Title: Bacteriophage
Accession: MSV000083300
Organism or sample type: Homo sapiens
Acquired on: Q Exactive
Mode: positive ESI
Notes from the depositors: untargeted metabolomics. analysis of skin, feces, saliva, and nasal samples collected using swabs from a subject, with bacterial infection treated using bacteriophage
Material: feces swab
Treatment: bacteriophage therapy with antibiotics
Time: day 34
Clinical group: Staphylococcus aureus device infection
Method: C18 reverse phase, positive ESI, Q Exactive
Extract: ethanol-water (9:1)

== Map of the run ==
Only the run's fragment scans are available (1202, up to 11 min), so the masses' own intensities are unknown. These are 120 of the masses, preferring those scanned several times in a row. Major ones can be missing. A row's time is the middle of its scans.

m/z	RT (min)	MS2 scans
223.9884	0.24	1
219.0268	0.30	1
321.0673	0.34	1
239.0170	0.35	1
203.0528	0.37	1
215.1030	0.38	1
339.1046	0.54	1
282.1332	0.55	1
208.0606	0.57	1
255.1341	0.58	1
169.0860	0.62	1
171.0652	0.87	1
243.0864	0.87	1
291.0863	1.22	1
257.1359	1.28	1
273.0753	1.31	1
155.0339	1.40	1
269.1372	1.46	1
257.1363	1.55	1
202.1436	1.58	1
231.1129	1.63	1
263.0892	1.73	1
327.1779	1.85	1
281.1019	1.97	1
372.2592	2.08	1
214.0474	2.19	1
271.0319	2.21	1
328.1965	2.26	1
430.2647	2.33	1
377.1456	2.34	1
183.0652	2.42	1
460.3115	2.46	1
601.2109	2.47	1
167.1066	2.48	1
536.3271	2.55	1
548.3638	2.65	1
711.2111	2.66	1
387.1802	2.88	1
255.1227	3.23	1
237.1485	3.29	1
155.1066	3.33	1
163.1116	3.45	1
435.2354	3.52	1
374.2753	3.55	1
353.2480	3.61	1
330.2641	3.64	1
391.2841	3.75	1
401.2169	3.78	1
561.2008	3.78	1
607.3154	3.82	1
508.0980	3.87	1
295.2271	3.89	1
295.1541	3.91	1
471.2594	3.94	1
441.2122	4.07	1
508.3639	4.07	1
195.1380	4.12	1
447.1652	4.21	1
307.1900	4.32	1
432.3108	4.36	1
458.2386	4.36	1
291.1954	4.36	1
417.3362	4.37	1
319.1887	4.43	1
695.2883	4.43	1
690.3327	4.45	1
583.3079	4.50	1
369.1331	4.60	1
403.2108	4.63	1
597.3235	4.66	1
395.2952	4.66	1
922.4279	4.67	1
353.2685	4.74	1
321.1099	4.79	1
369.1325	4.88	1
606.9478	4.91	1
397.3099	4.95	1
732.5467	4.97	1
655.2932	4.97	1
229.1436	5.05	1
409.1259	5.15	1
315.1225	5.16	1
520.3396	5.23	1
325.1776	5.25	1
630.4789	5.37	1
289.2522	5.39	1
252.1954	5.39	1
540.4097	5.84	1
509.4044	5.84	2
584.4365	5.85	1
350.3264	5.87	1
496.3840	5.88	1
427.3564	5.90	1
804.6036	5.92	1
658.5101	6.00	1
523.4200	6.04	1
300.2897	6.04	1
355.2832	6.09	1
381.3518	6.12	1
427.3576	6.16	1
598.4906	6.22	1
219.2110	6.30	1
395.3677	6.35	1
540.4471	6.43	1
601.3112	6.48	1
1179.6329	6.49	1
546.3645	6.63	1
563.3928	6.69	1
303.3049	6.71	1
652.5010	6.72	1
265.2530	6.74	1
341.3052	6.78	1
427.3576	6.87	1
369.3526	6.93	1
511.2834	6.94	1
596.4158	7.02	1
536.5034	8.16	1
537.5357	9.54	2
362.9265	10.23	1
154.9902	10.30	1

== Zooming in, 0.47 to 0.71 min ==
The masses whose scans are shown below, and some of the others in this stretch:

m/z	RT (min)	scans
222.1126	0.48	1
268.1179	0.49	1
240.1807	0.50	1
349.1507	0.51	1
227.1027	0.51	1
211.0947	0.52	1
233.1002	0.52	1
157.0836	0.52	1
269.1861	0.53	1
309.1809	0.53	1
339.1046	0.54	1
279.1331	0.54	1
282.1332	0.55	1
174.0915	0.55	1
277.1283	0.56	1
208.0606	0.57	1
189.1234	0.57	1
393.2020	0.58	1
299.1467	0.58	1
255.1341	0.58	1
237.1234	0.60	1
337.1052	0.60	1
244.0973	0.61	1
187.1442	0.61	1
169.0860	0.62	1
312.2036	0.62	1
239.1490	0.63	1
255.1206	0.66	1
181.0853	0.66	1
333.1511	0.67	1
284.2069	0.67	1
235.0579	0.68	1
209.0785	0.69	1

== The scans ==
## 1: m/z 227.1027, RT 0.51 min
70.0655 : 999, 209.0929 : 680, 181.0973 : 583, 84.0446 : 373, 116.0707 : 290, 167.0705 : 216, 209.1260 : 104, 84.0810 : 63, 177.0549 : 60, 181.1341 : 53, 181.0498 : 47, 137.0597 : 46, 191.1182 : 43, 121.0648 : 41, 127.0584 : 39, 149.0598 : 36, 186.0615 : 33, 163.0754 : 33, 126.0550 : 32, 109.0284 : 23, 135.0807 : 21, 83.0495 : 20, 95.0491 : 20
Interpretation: C10H14N2O4, [M+H]+: PyroGlu-Pro or an isomer (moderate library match). O=C1CCC(C(=O)N2CCCC2C(=O)O)N1. Class: Organic acids and derivatives / Carboxylic acids and derivatives.
Peak formulas, by exact mass:
  70.0655 = C4H8N+
  84.0446 = C4H6NO+
  84.0810 = C5H10N+
  116.0707 = C5H10NO2+
  181.0973 = C9H13N2O2+ (loss of CH2O2)
  209.0929 = C10H13N2O3+ (loss of H2O)

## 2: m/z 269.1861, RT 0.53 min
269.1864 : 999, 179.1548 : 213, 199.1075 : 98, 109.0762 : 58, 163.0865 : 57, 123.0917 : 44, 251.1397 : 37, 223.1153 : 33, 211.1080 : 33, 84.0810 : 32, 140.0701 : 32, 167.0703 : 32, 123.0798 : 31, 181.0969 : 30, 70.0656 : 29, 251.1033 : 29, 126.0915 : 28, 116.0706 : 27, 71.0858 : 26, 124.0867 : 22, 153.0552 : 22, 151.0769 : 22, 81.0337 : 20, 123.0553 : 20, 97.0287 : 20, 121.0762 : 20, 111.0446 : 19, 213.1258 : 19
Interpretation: Tentative composition C14H25N2O3+. Estimated probability 0.54.
Peak formulas, by exact mass:
  70.0656 = C4H8N+
  71.0858 = C5H11+
  81.0337 = C5H5O+
  84.0810 = C5H10N+
  97.0287 = C5H5O2+
  109.0762 = C6H9N2+
  111.0446 = C6H7O2+
  116.0706 = C5H10NO2+
  121.0762 = C7H9N2+
  123.0553 = C6H7N2O+
  123.0798 = C8H11O+
  123.0917 = C7H11N2+
  126.0915 = C7H12NO+
  140.0701 = C7H10NO2+
  153.0552 = C8H9O3+
  167.0703 = C9H11O3+
  179.1548 = C11H19N2+ (loss of C3H6O3)
  181.0969 = C9H13N2O2+ (loss of C5H12O)
  199.1075 = C9H15N2O3+ (loss of C5H10)
  211.1080 = C10H15N2O3+ (loss of C4H10)
  269.1864 = precursor

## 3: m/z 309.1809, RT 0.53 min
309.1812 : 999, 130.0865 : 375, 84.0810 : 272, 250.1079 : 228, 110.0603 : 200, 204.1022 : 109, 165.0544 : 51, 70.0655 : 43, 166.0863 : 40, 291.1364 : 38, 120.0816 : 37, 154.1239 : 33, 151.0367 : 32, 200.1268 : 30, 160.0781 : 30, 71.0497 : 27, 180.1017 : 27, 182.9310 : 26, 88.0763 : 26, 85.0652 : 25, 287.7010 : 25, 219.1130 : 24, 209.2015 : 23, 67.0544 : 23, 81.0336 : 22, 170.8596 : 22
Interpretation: Composition C16H25N2O4+; not identified further. Estimated probability 0.96.
Peak formulas, by exact mass:
  67.0544 = C5H7+
  70.0655 = C4H8N+
  71.0497 = C4H7O+
  81.0336 = C5H5O+
  84.0810 = C5H10N+
  85.0652 = C5H9O+
  88.0763 = C4H10NO+
  110.0603 = C6H8NO+
  120.0816 = C8H10N+
  130.0865 = C6H12NO2+
  165.0544 = C9H9O3+
  166.0863 = C9H12NO2+
  180.1017 = C10H14NO2+
  204.1022 = C12H14NO2+
  209.2015 = C13H25N2+ (loss of C3O4)
  219.1130 = C12H15N2O2+ (loss of C4H10O2)
  250.1079 = C13H16NO4+ (loss of C3H9N)
  309.1812 = precursor

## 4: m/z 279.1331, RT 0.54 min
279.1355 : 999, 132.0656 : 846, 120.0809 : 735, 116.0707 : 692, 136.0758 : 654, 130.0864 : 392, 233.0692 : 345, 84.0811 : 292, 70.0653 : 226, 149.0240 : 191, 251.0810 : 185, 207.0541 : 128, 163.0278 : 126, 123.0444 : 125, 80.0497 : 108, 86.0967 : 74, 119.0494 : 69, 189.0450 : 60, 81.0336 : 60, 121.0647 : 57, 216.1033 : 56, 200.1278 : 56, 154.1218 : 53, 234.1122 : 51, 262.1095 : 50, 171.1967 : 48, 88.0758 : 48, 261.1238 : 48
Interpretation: C14H19N2O4+; most likely C14H18N2O4 as [M+H]+. No structure assigned. Estimated probability 0.93. Class: Carboxylic acids and derivatives.
Peak formulas, by exact mass:
  70.0653 = C4H8N+
  80.0497 = C5H6N+
  81.0336 = C5H5O+
  84.0811 = C5H10N+
  86.0967 = C5H12N+
  88.0758 = C4H10NO+
  116.0707 = C5H10NO2+
  119.0494 = C8H7O+
  120.0809 = C8H10N+
  121.0647 = C8H9O+
  123.0444 = C7H7O2+
  130.0864 = C6H12NO2+
  132.0656 = C5H10NO3+
  136.0758 = C8H10NO+
  149.0240 = C8H5O3+
  154.1218 = C9H16NO+
  233.0692 = C12H11NO4+•
  234.1122 = C13H16NO3+ (loss of CH3NO)
  261.1238 = C14H17N2O3+ (loss of H2O)
  279.1355 = precursor
Ranked candidates for C14H18N2O4 [M+H]+:
  NC(Cc1ccccc1)C(=O)N1CC(O)CC1C(=O)O 0.39
  not listed 0.61

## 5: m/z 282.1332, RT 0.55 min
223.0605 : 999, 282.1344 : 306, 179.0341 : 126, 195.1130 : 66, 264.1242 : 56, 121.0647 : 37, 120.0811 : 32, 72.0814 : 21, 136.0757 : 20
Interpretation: Tentative composition C14H20NO5+. Estimated probability 0.77.
Peak formulas, by exact mass:
  179.0341 = C9H7O4+
  223.0605 = C11H11O5+ (loss of C3H9N)
  264.1242 = C14H18NO4+ (loss of H2O)
  282.1344 = precursor

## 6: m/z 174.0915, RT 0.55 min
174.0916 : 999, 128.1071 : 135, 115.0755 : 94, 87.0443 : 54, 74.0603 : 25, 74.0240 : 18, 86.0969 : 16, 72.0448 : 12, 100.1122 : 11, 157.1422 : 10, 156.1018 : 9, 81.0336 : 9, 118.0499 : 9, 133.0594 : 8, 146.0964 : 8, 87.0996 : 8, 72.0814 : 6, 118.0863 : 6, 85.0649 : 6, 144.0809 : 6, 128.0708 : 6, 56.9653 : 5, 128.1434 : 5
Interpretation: Tentative composition C11H12NO+. This spectrum alone may not be enough to confirm it.

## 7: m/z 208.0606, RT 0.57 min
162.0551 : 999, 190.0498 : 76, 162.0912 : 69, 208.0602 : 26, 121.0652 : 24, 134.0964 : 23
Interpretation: C10H10NO4+; most likely C10H9NO4 as [M+H]+. No structure assigned. Estimated probability 0.89.
Peak formulas, by exact mass:
  162.0551 = C9H8NO2+ (loss of CH2O2)
  190.0498 = C10H8NO3+ (loss of H2O)
  208.0602 = precursor

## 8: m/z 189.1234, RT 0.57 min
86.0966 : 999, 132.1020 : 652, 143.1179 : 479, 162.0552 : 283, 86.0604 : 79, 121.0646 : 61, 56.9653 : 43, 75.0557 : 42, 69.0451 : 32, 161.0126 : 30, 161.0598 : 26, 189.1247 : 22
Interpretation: C8H17N2O3+; most likely C8H16N2O3 as [M+H]+. No structure assigned. Estimated probability 0.99. Class: Carboxylic acids and derivatives.
Peak formulas, by exact mass:
  75.0557 = C2H7N2O+
  86.0604 = C4H8NO+
  86.0966 = C5H12N+
  132.1020 = C6H14NO2+ (loss of C2H3NO)
  143.1179 = C7H15N2O+ (loss of CH2O2)
  189.1247 = precursor

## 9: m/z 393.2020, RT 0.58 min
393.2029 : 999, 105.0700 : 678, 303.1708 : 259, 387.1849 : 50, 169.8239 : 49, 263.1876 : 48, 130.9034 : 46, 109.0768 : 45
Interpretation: Candidate ion formulas, none certain: C20H29N2O6+, score 0.49. Fragments with one fitting formula: 105.0700 C8H9+.

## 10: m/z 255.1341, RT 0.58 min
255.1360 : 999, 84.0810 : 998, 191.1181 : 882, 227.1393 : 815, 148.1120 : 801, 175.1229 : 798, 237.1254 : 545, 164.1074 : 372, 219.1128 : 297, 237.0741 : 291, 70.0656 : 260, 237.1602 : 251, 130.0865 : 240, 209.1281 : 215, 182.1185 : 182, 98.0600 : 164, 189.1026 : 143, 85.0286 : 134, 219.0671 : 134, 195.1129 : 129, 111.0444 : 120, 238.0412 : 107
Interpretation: Composition C12H19N2O4+; not identified further. Estimated probability 0.99. Class: Carboxylic acids and derivatives.
Peak formulas, by exact mass:
  70.0656 = C4H8N+
  84.0810 = C5H10N+
  85.0286 = C4H5O2+
  98.0600 = C5H8NO+
  111.0444 = C6H7O2+
  130.0865 = C6H12NO2+
  148.1120 = C10H14N+
  164.1074 = C10H14NO+ (loss of C2H5NO3)
  175.1229 = C11H15N2+ (loss of CH4O4)
  182.1185 = C10H16NO2+ (loss of C2H3NO2)
  189.1026 = C11H13N2O+
  191.1181 = C11H15N2O+ (loss of CH2O2 + H2O)
  195.1129 = C10H15N2O2+ (loss of C2H4O2)
  209.1281 = C11H17N2O2+ (loss of CH2O2)
  219.1128 = C12H15N2O2+ (loss of 2 H2O)
  227.1393 = C11H19N2O3+ (loss of CO)
  255.1360 = precursor
Ranked candidates for C12H18N2O4 [M+H]+:
  Furosine, NC(CCCCNCC(=O)c1ccco1)C(=O)O 0.06
  pyrraline, NC(CCCCn1c(C=O)ccc1CO)C(=O)O 0.04
  not listed 0.90

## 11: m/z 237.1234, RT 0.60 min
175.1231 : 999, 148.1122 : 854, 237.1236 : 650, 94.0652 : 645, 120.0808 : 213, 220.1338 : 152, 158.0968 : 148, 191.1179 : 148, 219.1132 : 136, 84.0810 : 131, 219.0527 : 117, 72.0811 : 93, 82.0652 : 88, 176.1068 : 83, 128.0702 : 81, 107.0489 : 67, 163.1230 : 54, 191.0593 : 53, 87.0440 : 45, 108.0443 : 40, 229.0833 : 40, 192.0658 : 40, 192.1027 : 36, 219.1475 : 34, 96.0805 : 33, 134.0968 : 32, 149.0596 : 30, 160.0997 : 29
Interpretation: Composition C12H17N2O3+; not identified further. Estimated probability 1.00.
Peak formulas, by exact mass:
  72.0811 = C4H10N+
  82.0652 = C5H8N+
  84.0810 = C5H10N+
  87.0440 = C4H7O2+
  94.0652 = C6H8N+
  107.0489 = C7H7O+
  108.0443 = C6H6NO+
  120.0808 = C8H10N+
  128.0702 = C6H10NO2+
  148.1122 = C10H14N+ (loss of C2H3NO3)
  158.0968 = C11H12N+ (loss of CH5NO3)
  163.1230 = C10H15N2+ (loss of C2H2O3)
  175.1231 = C11H15N2+ (loss of CH2O3)
  176.1068 = C11H14NO+ (loss of CH3NO2)
  191.1179 = C11H15N2O+ (loss of CH2O2)
  219.1132 = C12H15N2O2+ (loss of H2O)
  237.1236 = precursor

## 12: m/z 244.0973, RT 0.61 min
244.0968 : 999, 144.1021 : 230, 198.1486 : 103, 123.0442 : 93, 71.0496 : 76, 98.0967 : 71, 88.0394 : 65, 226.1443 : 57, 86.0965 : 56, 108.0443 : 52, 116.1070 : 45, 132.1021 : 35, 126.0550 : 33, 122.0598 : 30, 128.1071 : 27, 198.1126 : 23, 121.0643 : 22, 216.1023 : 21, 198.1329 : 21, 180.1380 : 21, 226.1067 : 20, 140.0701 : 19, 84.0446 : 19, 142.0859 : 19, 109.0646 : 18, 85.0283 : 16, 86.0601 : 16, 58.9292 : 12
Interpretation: Tentative composition C14H14NO3+. This scan alone may not settle the call.

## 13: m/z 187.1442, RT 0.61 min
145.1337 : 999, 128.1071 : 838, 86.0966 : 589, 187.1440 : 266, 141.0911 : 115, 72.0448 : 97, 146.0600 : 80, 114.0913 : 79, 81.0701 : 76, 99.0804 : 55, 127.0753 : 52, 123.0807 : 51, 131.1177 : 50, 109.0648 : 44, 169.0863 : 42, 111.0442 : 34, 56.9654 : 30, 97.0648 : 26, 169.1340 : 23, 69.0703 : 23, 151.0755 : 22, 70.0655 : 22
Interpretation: Neutral formula C9H18N2O2 ([M+H]+); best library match N-(5-acetamidopentyl)acetamide, SMILES CC(=O)NCCCCCNC(C)=O. Regioisomers cannot be ruled out by MS2.
Peak formulas, by exact mass:
  69.0703 = C5H9+
  72.0448 = C3H6NO+
  86.0966 = C5H12N+
  114.0913 = C6H12NO+ (*CCCCNC(C)=O)
  128.1071 = C7H14NO+ (*CCCCCNC(C)=O)
  131.1177 = C6H15N2O+ (loss of C3H4O)
  145.1337 = C7H17N2O+ (loss of C2H2O)
  169.1340 = C9H17N2O+ (loss of H2O)
  187.1440 = precursor

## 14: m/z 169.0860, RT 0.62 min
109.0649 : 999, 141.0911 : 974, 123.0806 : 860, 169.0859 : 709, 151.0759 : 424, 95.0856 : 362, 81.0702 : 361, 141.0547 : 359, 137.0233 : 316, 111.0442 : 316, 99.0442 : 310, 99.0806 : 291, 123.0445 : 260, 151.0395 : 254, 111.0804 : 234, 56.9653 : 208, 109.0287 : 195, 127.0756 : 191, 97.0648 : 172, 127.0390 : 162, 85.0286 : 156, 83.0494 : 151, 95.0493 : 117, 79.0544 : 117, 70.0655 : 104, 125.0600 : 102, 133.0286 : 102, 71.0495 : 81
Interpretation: Best formula C9H12O3 as [M+H]+; not identified further.
Peak formulas, by exact mass:
  71.0495 = C4H7O+ (loss of C5H6O2)
  79.0544 = C6H7+ (loss of C3H6O3)
  81.0702 = C6H9+ (loss of C3H4O3)
  83.0494 = C5H7O+ (loss of C4H6O2)
  85.0286 = C4H5O2+ (loss of C5H8O)
  95.0493 = C6H7O+ (loss of C3H6O2)
  95.0856 = C7H11+ (loss of C2H2O3)
  97.0648 = C6H9O+ (loss of C3H4O2)
  99.0442 = C5H7O2+ (loss of C4H6O)
  99.0806 = C6H11O+ (loss of C3H2O2)
  109.0287 = C6H5O2+ (loss of C3H8O)
  109.0649 = C7H9O+ (loss of C2H4O2)
  111.0442 = C6H7O2+ (loss of C3H6O)
  111.0804 = C7H11O+ (loss of C2H2O2)
  123.0445 = C7H7O2+ (loss of C2H6O)
  123.0806 = C8H11O+ (loss of CH2O2)
  125.0600 = C7H9O2+ (loss of C2H4O)
  127.0390 = C6H7O3+ (loss of C3H6)
  127.0756 = C7H11O2+ (loss of C2H2O)
  141.0547 = C7H9O3+ (loss of C2H4)
  141.0911 = C8H13O2+ (loss of CO)
  151.0759 = C9H11O2+ (loss of H2O)
  169.0859 = precursor

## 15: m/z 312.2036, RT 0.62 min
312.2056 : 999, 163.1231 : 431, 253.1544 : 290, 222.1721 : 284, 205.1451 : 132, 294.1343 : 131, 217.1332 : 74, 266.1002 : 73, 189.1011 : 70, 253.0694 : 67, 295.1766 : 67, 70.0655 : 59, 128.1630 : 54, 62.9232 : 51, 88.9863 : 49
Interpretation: Candidate ion formulas, none certain: C14H26N5O3+, score 0.71. The first would be C14H25N5O3 as [M+H]+. If C14H26N5O3+: peaks explained: 295.1766 C14H23N4O3+, 253.1544 C13H21N2O3+, 222.1721 C11H20N5+, 217.1332 C13H17N2O+, 205.1451 C11H17N4+, 163.1231 C10H15N2+, 70.0655 C4H8N+. Mass differences fit NH3 to 295.1766.

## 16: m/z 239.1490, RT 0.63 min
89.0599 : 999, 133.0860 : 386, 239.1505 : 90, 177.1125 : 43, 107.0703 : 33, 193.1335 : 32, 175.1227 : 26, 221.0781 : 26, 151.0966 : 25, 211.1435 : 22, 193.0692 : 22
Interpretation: Composition C10H23O6+; not identified further. May be an in-source fragment. Estimated probability 1.00.
Peak formulas, by exact mass:
  89.0599 = C4H9O2+
  133.0860 = C6H13O3+
  177.1125 = C8H17O4+ (loss of C2H6O2)
  239.1505 = precursor

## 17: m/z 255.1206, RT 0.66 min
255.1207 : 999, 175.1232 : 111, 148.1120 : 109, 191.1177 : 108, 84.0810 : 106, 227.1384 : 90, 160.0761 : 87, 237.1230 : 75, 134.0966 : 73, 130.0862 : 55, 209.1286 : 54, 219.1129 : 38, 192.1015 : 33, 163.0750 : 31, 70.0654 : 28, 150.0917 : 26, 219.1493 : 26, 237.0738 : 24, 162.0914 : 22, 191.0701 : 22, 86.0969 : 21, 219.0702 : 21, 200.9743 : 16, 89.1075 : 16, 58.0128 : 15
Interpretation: Fragments with one fitting formula: 150.0917 C9H12NO+, 148.1120 C10H14N+, 134.0966 C9H12N+, 130.0862 C6H12NO2+, 89.1075 C4H13N2+, 86.0969 C5H12N+, 84.0810 C5H10N+, 70.0654 C4H8N+. Often a marker: 86.0969 (leucine or isoleucine immonium), 84.0810 (lysine or pipecolate immonium), 70.0654 (proline immonium); isomers are possible.

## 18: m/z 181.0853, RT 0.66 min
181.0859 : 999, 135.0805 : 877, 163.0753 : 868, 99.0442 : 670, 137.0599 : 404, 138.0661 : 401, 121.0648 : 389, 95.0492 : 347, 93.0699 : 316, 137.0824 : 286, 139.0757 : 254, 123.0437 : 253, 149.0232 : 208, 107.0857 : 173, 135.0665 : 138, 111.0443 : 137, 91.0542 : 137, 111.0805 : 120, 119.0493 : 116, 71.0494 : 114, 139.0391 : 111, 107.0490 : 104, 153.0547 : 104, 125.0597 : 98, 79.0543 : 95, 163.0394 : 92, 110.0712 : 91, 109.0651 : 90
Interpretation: C10H13O3+; most likely C10H12O3 as [M+H]+. No structure assigned. Estimated probability 0.75.
Peak formulas, by exact mass:
  71.0494 = C4H7O+
  79.0543 = C6H7+
  91.0542 = C7H7+ (loss of C3H6O3)
  93.0699 = C7H9+ (loss of C3H4O3)
  95.0492 = C6H7O+ (loss of C4H6O2)
  99.0442 = C5H7O2+ (loss of C5H6O)
  107.0490 = C7H7O+ (loss of C3H6O2)
  107.0857 = C8H11+ (loss of C2H2O3)
  109.0651 = C7H9O+ (loss of C3H4O2)
  111.0443 = C6H7O2+ (loss of C4H6O)
  111.0805 = C7H11O+ (loss of C3H2O2)
  119.0493 = C8H7O+ (loss of C2H6O2)
  121.0648 = C8H9O+ (loss of C2H4O2)
  123.0437 = C7H7O2+ (loss of C3H6O)
  125.0597 = C7H9O2+ (loss of C3H4O)
  135.0805 = C9H11O+ (loss of CH2O2)
  137.0599 = C8H9O2+ (loss of C2H4O)
  139.0391 = C7H7O3+ (loss of C3H6)
  139.0757 = C8H11O2+ (loss of C2H2O)
  153.0547 = C8H9O3+ (loss of C2H4)
  163.0753 = C10H11O2+ (loss of H2O)
  181.0859 = precursor
Ranked candidates for C10H12O3 [M+H]+:
  Coniferyl alcohol, COc1cc(C=CCO)ccc1O 0.06
  not listed 0.94

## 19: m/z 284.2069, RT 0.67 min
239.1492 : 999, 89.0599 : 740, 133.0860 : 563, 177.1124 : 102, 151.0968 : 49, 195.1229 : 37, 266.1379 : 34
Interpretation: [M+NH4]+ of C12H26O6; best candidate, uncertain: 3,6,9,12,15-Pentaoxaheptadecan-1-ol, CCOCCOCCOCCOCCOCCO. Estimated probability 0.55. Class: Organooxygen compounds.
Peak formulas, by exact mass:
  89.0599 = C4H9O2+
  133.0860 = C6H13O3+
  151.0968 = C6H15O4+
  239.1492 = C10H23O6+ (loss of C2H7N)
Ranked candidates for C12H26O6 [M+NH4]+:
  3,6,9,12,15-Pentaoxaheptadecan-1-ol, CCOCCOCCOCCOCCOCCO 0.55
  not listed 0.45

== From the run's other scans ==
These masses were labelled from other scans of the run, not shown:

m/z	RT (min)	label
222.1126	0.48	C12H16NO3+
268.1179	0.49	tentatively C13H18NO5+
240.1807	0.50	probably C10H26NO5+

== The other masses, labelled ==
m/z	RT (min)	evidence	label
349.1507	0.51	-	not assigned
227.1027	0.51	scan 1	tentatively PyroGlu-Pro or an isomer, C10H14N2O4 [M+H]+
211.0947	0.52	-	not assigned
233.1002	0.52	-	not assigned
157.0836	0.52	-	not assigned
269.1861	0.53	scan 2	tentatively C14H25N2O3+
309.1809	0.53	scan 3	C16H25N2O4+
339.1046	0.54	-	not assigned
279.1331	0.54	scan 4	probably C14H18N2O4 [M+H]+
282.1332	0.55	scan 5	tentatively C14H20NO5+
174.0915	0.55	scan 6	tentatively C11H12NO+
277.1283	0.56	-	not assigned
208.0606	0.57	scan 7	probably C10H9NO4 [M+H]+
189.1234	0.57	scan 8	probably C8H16N2O3 [M+H]+
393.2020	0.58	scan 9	not assigned
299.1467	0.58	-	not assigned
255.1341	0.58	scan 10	C12H19N2O4+
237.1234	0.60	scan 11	C12H17N2O3+
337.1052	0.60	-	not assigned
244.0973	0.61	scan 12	tentatively C14H14NO3+
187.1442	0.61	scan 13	putatively N-(5-acetamidopentyl)acetamide, C9H18N2O2 [M+H]+
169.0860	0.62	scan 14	probably C9H12O3 [M+H]+
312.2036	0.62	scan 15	not assigned
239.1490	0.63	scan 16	C10H23O6+
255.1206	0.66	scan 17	not assigned
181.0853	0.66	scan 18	probably C10H12O3 [M+H]+
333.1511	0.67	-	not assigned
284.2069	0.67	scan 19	tentatively 3,6,9,12,15-Pentaoxaheptadecan-1-ol, C12H26O6 [M+NH4]+, usually a lab contaminant
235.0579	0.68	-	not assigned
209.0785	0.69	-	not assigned